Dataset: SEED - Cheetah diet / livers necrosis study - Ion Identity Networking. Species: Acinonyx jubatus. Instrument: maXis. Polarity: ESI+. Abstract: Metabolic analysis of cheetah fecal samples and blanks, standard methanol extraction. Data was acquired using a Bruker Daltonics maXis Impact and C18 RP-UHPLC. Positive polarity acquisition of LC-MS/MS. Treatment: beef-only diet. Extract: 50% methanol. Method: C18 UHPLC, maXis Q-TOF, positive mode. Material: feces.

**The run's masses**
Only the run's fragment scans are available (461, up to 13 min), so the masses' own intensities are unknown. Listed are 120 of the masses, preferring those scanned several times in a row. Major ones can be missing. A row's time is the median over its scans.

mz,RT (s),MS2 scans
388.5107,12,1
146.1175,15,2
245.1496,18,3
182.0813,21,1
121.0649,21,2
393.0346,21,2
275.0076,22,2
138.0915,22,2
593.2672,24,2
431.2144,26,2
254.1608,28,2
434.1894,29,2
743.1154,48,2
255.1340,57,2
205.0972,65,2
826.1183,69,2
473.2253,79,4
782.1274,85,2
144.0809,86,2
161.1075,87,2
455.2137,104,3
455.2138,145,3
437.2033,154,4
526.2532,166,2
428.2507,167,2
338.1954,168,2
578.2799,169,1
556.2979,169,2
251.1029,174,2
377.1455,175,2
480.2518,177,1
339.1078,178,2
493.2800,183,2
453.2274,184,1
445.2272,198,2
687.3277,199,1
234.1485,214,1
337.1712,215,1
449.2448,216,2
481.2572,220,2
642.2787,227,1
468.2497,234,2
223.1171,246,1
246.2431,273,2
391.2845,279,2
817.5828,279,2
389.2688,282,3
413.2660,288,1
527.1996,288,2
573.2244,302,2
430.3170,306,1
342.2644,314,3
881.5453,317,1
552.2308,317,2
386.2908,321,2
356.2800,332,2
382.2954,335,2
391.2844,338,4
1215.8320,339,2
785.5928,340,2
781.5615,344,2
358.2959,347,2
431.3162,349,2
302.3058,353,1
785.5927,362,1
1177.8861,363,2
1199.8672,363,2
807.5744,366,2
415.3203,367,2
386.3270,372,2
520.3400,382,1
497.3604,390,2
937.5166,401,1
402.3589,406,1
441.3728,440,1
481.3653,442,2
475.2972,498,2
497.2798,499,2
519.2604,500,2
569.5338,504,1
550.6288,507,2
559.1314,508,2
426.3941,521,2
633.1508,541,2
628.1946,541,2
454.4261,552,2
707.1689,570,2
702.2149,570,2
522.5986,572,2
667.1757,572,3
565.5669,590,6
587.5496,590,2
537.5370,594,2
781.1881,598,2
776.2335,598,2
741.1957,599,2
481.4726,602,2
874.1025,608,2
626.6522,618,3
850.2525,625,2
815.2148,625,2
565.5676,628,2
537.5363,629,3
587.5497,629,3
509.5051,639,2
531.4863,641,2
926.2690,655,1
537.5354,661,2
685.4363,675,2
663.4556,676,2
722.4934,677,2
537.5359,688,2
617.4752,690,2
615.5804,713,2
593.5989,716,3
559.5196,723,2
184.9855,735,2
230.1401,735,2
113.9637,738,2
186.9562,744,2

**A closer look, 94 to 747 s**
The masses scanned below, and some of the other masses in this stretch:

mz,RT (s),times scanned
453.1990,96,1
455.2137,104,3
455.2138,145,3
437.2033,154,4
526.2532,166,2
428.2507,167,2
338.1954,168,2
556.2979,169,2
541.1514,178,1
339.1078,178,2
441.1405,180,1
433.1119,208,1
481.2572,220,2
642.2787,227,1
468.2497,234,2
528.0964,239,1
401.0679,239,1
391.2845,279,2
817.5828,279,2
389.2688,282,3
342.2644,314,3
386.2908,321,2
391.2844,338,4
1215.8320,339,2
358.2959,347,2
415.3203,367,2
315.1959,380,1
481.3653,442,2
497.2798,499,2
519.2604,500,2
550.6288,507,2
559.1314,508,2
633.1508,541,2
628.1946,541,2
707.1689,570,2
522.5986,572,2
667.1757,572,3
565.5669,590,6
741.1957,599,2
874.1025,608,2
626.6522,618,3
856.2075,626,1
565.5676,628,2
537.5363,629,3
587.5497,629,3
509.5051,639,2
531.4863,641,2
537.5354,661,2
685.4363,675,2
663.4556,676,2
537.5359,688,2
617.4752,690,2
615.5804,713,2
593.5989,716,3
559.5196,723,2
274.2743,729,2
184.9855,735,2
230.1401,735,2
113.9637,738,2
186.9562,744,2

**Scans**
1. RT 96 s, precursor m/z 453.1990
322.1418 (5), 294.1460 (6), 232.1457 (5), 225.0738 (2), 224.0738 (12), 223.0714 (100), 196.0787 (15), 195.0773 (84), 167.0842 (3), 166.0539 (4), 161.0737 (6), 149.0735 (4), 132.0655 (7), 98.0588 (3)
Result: Ion formula probably C20H29N4O8+. Estimated probability 0.66.
Peaks: 294.1460 C14H20N3O4+ | 223.0714 C10H11N2O4+ | 195.0773 C9H11N2O3+ | 132.0655 C5H10NO3+

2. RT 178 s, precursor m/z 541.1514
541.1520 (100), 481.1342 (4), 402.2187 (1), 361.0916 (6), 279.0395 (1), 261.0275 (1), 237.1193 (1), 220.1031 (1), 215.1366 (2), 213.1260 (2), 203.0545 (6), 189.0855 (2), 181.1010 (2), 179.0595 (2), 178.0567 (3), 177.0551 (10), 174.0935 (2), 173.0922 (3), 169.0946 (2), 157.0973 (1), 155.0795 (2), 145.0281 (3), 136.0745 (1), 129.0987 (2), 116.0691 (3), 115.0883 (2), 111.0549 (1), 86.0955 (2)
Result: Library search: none. No formula scored well. Small ions: 173.0922 C7H13N2O3+, 157.0973 C7H13N2O2+, 111.0549 C5H7N2O+.

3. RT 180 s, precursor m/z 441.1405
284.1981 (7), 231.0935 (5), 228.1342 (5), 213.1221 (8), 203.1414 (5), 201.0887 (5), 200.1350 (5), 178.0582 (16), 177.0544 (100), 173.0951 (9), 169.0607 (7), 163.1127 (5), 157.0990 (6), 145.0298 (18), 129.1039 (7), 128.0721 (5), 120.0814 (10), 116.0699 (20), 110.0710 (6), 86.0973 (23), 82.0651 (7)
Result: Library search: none. No formula scored well. Small ions: 169.0607 C7H9N2O3+, 120.0814 C8H10N+, 110.0710 C5H8N3+, 82.0651 C5H8N+.

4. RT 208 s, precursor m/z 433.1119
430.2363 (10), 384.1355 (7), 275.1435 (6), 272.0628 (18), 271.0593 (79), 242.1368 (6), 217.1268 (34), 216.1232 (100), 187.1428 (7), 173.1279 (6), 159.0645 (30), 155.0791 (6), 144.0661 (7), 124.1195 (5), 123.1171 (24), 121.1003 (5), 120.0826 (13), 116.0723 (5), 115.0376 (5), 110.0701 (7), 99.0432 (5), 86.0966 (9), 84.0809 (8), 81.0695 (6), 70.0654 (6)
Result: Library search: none. No formula scored well. Mass differences fit C6H10O5 to 271.0593. Small ions: 144.0661 C6H10NO3+, 123.1171 C9H15+, 86.0966 C5H12N+, 84.0809 C5H10N+, 81.0695 C6H9+, 70.0654 C4H8N+.

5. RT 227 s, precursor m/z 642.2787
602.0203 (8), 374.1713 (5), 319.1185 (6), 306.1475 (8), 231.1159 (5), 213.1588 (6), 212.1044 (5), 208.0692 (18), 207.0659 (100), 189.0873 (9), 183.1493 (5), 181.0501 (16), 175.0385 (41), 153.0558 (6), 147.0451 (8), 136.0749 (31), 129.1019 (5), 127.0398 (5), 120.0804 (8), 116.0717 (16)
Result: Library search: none. No formula scored well. Small ions: 129.1019 C6H13N2O+, 120.0804 C8H10N+.

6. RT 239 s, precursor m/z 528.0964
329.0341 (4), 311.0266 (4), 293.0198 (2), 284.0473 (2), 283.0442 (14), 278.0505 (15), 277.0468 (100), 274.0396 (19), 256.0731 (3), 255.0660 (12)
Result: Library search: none. Tentative formulas, best first: C19H23NNaO15+, score 0.60. Top candidate: [M+Na]+ of C19H23NO15. Assuming C19H23NNaO15+: fragments: 283.0442 C12H11O8+, 255.0660 C15H11O4+.

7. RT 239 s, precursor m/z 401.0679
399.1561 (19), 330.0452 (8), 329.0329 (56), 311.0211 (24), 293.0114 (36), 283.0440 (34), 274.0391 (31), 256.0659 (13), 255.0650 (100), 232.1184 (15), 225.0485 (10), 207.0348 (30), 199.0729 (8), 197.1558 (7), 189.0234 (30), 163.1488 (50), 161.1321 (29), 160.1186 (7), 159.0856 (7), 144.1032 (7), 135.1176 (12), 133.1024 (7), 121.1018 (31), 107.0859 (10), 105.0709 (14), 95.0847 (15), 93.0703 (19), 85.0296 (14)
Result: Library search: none. No formula scored well. Small ions: 163.1488 C12H19+, 161.1321 C12H17+, 121.1018 C9H13+, 107.0859 C8H11+, 93.0703 C7H9+.

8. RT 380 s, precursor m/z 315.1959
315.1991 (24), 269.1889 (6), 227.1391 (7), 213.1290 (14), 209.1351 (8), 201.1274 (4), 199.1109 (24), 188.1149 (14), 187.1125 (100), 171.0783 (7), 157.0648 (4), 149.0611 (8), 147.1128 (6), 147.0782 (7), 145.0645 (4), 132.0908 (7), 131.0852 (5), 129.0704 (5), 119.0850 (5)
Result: Ion formula probably C20H27O3+. This spectrum alone may not be enough to confirm it. Estimated probability 0.75.
Peaks: 315.1991 C20H27O3+ precursor | 201.1274 C14H17O+ | 187.1125 C13H15O+ | 157.0648 C11H9O+ | 145.0645 C10H9O+ | 131.0852 C10H11+ | 129.0704 C10H9+ | 119.0850 C9H11+

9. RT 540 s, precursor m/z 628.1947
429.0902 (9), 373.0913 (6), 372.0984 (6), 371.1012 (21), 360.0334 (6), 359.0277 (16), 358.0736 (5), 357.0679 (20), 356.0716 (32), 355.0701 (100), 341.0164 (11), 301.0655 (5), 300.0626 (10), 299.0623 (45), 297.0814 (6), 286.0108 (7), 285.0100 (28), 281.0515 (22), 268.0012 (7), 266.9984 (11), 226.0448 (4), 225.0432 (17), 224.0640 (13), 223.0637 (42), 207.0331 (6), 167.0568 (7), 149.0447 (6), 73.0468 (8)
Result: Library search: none. No formula scored well. Small ions: 167.0568 C6H7N4O2+, 149.0447 C5H9O5+.

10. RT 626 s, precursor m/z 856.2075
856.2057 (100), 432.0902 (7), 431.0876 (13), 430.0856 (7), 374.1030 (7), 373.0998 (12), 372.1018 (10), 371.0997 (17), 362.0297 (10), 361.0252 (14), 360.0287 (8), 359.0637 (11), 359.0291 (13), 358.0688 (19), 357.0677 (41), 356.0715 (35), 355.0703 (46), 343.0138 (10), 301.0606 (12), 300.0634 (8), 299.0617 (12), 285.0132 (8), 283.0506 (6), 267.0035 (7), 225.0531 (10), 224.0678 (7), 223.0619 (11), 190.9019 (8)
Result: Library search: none. No formula scored well.

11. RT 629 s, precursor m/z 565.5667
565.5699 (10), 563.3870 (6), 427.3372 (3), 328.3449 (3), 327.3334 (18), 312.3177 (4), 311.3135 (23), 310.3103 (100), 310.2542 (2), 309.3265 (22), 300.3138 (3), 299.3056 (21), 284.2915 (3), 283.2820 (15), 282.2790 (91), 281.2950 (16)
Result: Likely N-[2-(hexadecanoylamino)ethyl]octadecanamide, CCCCCCCCCCCCCCCCCC(=O)NCCNC(=O)CCCCCCCCCCCCCCC or a close isomer (C36H72N2O2, [M+H]+). Estimated probability 0.73. Class: Fatty Acyls.
Peaks: 565.5699 C36H73N2O2+ precursor | 310.3103 C20H40NO+ | 309.3265 C20H41N2+ | 299.3056 C18H39N2O+ | 282.2790 C18H36NO+ | 281.2950 C18H37N2+

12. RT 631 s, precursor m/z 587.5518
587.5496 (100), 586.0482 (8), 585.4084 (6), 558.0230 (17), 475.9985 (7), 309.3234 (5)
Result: Elutes with scan 11, and together they fit one molecule, C36H72N2O2, as [M+H]+ there and [M+Na]+ here. The ion is then C36H72N2NaO2+.

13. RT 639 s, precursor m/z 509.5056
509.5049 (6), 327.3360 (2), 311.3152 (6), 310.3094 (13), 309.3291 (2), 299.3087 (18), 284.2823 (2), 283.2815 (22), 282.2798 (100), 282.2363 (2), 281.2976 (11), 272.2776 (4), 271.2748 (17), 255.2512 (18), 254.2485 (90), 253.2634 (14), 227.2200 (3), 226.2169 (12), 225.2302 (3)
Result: [M+H]+ of C32H64N2O2; a weak lead is N-[2-(tetradecanoylamino)ethyl]hexadecanamide, CCCCCCCCCCCCCCCC(=O)NCCNC(=O)CCCCCCCCCCCCC or something close to it. Estimated probability 0.50. Class: Fatty Acyls.
Peaks: 509.5049 C32H65N2O2+ precursor | 282.2798 C18H36NO+ | 271.2748 C16H35N2O+ | 254.2485 C16H32NO+ | 253.2634 C16H33N2+ | 226.2169 C14H28NO+

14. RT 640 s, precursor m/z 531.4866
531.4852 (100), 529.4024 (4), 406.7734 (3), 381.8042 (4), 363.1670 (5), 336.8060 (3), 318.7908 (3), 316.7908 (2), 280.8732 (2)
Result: Elutes with scan 13, and the two masses fit one molecule, C32H64N2O2, as [M+H]+ there and [M+Na]+ here. That would make the ion C32H64N2NaO2+.

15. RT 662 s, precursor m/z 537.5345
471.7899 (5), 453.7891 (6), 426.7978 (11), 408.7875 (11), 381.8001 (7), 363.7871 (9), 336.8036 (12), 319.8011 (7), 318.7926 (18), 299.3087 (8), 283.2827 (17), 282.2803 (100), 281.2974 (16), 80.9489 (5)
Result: [M+H]+ of C34H68N2O2; a weak lead is N-[2-(hexadecanoylamino)ethyl]hexadecanamide, CCCCCCCCCCCCCCCC(=O)NCCNC(=O)CCCCCCCCCCCCCCC or something close to it. Estimated probability 0.65. Class: Fatty Acyls.
Peaks: 282.2803 C18H36NO+

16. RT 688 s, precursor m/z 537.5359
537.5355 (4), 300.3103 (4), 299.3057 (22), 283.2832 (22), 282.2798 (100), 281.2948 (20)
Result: [M+H]+ of C34H68N2O2; a weak lead is N-[2-(hexadecanoylamino)ethyl]hexadecanamide, CCCCCCCCCCCCCCCC(=O)NCCNC(=O)CCCCCCCCCCCCCCC or something close to it. Estimated probability 0.68. Class: Fatty Acyls.
Peaks: 537.5355 C34H69N2O2+ precursor | 299.3057 C18H39N2O+ | 282.2798 C18H36NO+ | 281.2948 C18H37N2+

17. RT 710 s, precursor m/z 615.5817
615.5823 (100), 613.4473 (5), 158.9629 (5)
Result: Reads as inorganic or metal-containing ion. This scan alone may not settle the call. Estimated probability 0.78.

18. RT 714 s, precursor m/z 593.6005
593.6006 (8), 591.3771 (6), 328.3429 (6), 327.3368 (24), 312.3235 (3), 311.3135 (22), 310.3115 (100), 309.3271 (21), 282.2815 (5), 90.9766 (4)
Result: Likely CCCCCCCCCCCCCCCCCC(=O)NCCNC(=O)CCCCCCCCCCCCCCCCC or a close isomer (C38H76N2O2, [M+H]+). Estimated probability 0.75. Class: Fatty Acyls.
Peaks: 593.6006 C38H77N2O2+ precursor | 327.3368 C20H43N2O+ | 310.3115 C20H40NO+ | 309.3271 C20H41N2+

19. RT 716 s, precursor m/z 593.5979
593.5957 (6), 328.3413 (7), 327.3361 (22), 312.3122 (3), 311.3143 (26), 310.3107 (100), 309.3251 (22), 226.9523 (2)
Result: Likely CCCCCCCCCCCCCCCCCC(=O)NCCNC(=O)CCCCCCCCCCCCCCCCC or a close isomer (C38H76N2O2, [M+H]+). Estimated probability 0.75.
Peaks: 593.5957 C38H77N2O2+ precursor | 327.3361 C20H43N2O+ | 310.3107 C20H40NO+

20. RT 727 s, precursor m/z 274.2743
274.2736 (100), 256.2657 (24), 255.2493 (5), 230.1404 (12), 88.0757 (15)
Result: The ion is C16H36NO2+.

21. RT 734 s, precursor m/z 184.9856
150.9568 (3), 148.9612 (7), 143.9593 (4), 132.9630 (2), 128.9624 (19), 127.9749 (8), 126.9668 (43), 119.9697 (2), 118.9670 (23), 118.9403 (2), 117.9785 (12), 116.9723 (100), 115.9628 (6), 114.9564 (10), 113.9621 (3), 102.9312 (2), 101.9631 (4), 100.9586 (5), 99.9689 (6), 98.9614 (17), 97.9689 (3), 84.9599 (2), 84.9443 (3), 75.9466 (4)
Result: Reads as inorganic or metal-containing ion. Estimated probability 0.80.

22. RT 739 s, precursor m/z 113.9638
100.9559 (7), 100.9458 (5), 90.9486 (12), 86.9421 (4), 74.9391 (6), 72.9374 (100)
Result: Reads as inorganic or metal-containing ion. Estimated probability 0.80.

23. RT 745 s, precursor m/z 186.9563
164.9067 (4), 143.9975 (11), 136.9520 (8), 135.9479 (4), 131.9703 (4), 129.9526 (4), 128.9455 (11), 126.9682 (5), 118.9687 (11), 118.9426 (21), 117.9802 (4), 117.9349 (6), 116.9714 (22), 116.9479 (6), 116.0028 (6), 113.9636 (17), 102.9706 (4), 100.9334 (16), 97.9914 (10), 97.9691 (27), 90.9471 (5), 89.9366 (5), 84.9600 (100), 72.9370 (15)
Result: Reads as inorganic or metal-containing ion. Estimated probability 0.80.

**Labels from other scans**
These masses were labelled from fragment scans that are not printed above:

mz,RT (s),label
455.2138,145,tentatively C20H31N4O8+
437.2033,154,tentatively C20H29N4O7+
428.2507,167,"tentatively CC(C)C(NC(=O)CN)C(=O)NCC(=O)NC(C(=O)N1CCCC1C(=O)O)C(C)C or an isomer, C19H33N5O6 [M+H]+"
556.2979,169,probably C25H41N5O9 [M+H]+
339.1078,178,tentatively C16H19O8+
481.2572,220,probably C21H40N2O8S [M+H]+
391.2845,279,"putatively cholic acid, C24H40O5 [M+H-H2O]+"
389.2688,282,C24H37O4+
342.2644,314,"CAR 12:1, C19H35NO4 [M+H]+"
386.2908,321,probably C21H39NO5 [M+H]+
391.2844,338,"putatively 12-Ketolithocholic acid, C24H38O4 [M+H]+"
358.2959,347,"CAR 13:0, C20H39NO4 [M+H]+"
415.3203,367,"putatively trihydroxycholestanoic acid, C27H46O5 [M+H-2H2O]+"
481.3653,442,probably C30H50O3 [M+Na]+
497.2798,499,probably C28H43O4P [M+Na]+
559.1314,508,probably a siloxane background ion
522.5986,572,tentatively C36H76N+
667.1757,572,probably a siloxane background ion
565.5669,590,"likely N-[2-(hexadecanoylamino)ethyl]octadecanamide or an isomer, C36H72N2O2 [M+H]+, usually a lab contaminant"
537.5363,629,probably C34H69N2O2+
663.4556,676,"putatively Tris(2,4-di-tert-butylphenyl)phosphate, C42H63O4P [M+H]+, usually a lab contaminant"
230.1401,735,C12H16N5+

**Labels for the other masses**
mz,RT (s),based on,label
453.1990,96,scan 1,tentatively C20H29N4O8+
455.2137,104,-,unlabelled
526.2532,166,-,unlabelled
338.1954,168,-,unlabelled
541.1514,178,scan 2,unlabelled
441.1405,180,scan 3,unlabelled
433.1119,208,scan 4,unlabelled
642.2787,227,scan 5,unlabelled
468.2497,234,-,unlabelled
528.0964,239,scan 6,unlabelled
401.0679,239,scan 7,unlabelled
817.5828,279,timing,probably [2M+H]+ of the molecule that gives 391.2845 (putatively cholic acid)
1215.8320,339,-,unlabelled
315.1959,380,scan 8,tentatively C20H27O3+
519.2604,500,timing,probably [M+2Na-H]+ of the molecule that gives 497.2798 (C28H43O4P)
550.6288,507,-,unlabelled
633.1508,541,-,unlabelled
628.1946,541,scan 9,unlabelled
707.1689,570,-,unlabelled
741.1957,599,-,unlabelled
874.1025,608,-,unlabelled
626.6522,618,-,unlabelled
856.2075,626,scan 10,unlabelled
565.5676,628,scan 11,"likely N-[2-(hexadecanoylamino)ethyl]octadecanamide or an isomer, C36H72N2O2 [M+H]+, usually a lab contaminant"
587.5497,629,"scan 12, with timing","probably [M+Na]+ of the molecule that gives 565.5676 (likely N-[2-(hexadecanoylamino)ethyl]octadecanamide or an isomer), usually a lab contaminant"
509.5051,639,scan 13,"tentatively N-[2-(tetradecanoylamino)ethyl]hexadecanamide or an isomer, C32H64N2O2 [M+H]+, usually a lab contaminant"
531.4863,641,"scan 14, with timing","probably [M+Na]+ of the molecule that gives 509.5051 (C32H64N2O2), usually a lab contaminant"
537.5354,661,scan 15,"tentatively N-[2-(hexadecanoylamino)ethyl]hexadecanamide or an isomer, C34H68N2O2 [M+H]+, usually a lab contaminant"
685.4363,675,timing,"probably [M+Na]+ of the molecule that gives 663.4556 (putatively Tris(2,4-di-tert-butylphenyl)phosphate), usually a lab contaminant"
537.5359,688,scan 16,"tentatively N-[2-(hexadecanoylamino)ethyl]hexadecanamide or an isomer, C34H68N2O2 [M+H]+, usually a lab contaminant"
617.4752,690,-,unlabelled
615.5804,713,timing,"probably [M+Na]+ of the molecule that gives 593.5989 (C38H76N2O2), usually a lab contaminant"
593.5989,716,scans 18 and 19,"likely CCCCCCCCCCCCCCCCCC(=O)NCCNC(=O)CCCCCCCCCCCCCCCCC or an isomer, C38H76N2O2 [M+H]+, usually a lab contaminant"
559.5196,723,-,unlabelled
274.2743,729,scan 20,probably C16H36NO2+
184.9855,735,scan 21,probably an inorganic or metal-containing ion
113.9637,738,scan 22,probably an inorganic or metal-containing ion
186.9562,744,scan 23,probably an inorganic or metal-containing ion

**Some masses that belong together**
- At 279 s, 2 masses probably come from one molecule, putatively cholic acid (C24H40O5): 391.2845 [M+H-H2O]+ and 817.5828 [2M+H]+.
- At 499 s, 2 masses probably come from one molecule, C28H43O4P: 497.2798 [M+Na]+ and 519.2604 [M+2Na-H]+.
- At 628 s, 2 masses probably come from one molecule, likely N-[2-(hexadecanoylamino)ethyl]octadecanamide or an isomer (C36H72N2O2), usually a lab contaminant: 565.5676 [M+H]+ and 587.5497 [M+Na]+.
- At 639 s, 2 masses probably come from one molecule, tentatively N-[2-(tetradecanoylamino)ethyl]hexadecanamide or an isomer (C32H64N2O2), usually a lab contaminant: 509.5051 [M+H]+ and 531.4863 [M+Na]+.
- At 676 s, 2 masses probably come from one molecule, putatively Tris(2,4-di-tert-butylphenyl)phosphate (C42H63O4P), usually a lab contaminant: 663.4556 [M+H]+ and 685.4363 [M+Na]+.
- At 716 s, 2 masses probably come from one molecule, likely CCCCCCCCCCCCCCCCCC(=O)NCCNC(=O)CCCCCCCCCCCCCCCCC or an isomer (C38H76N2O2), usually a lab contaminant: 593.5989 [M+H]+ and 615.5804 [M+Na]+.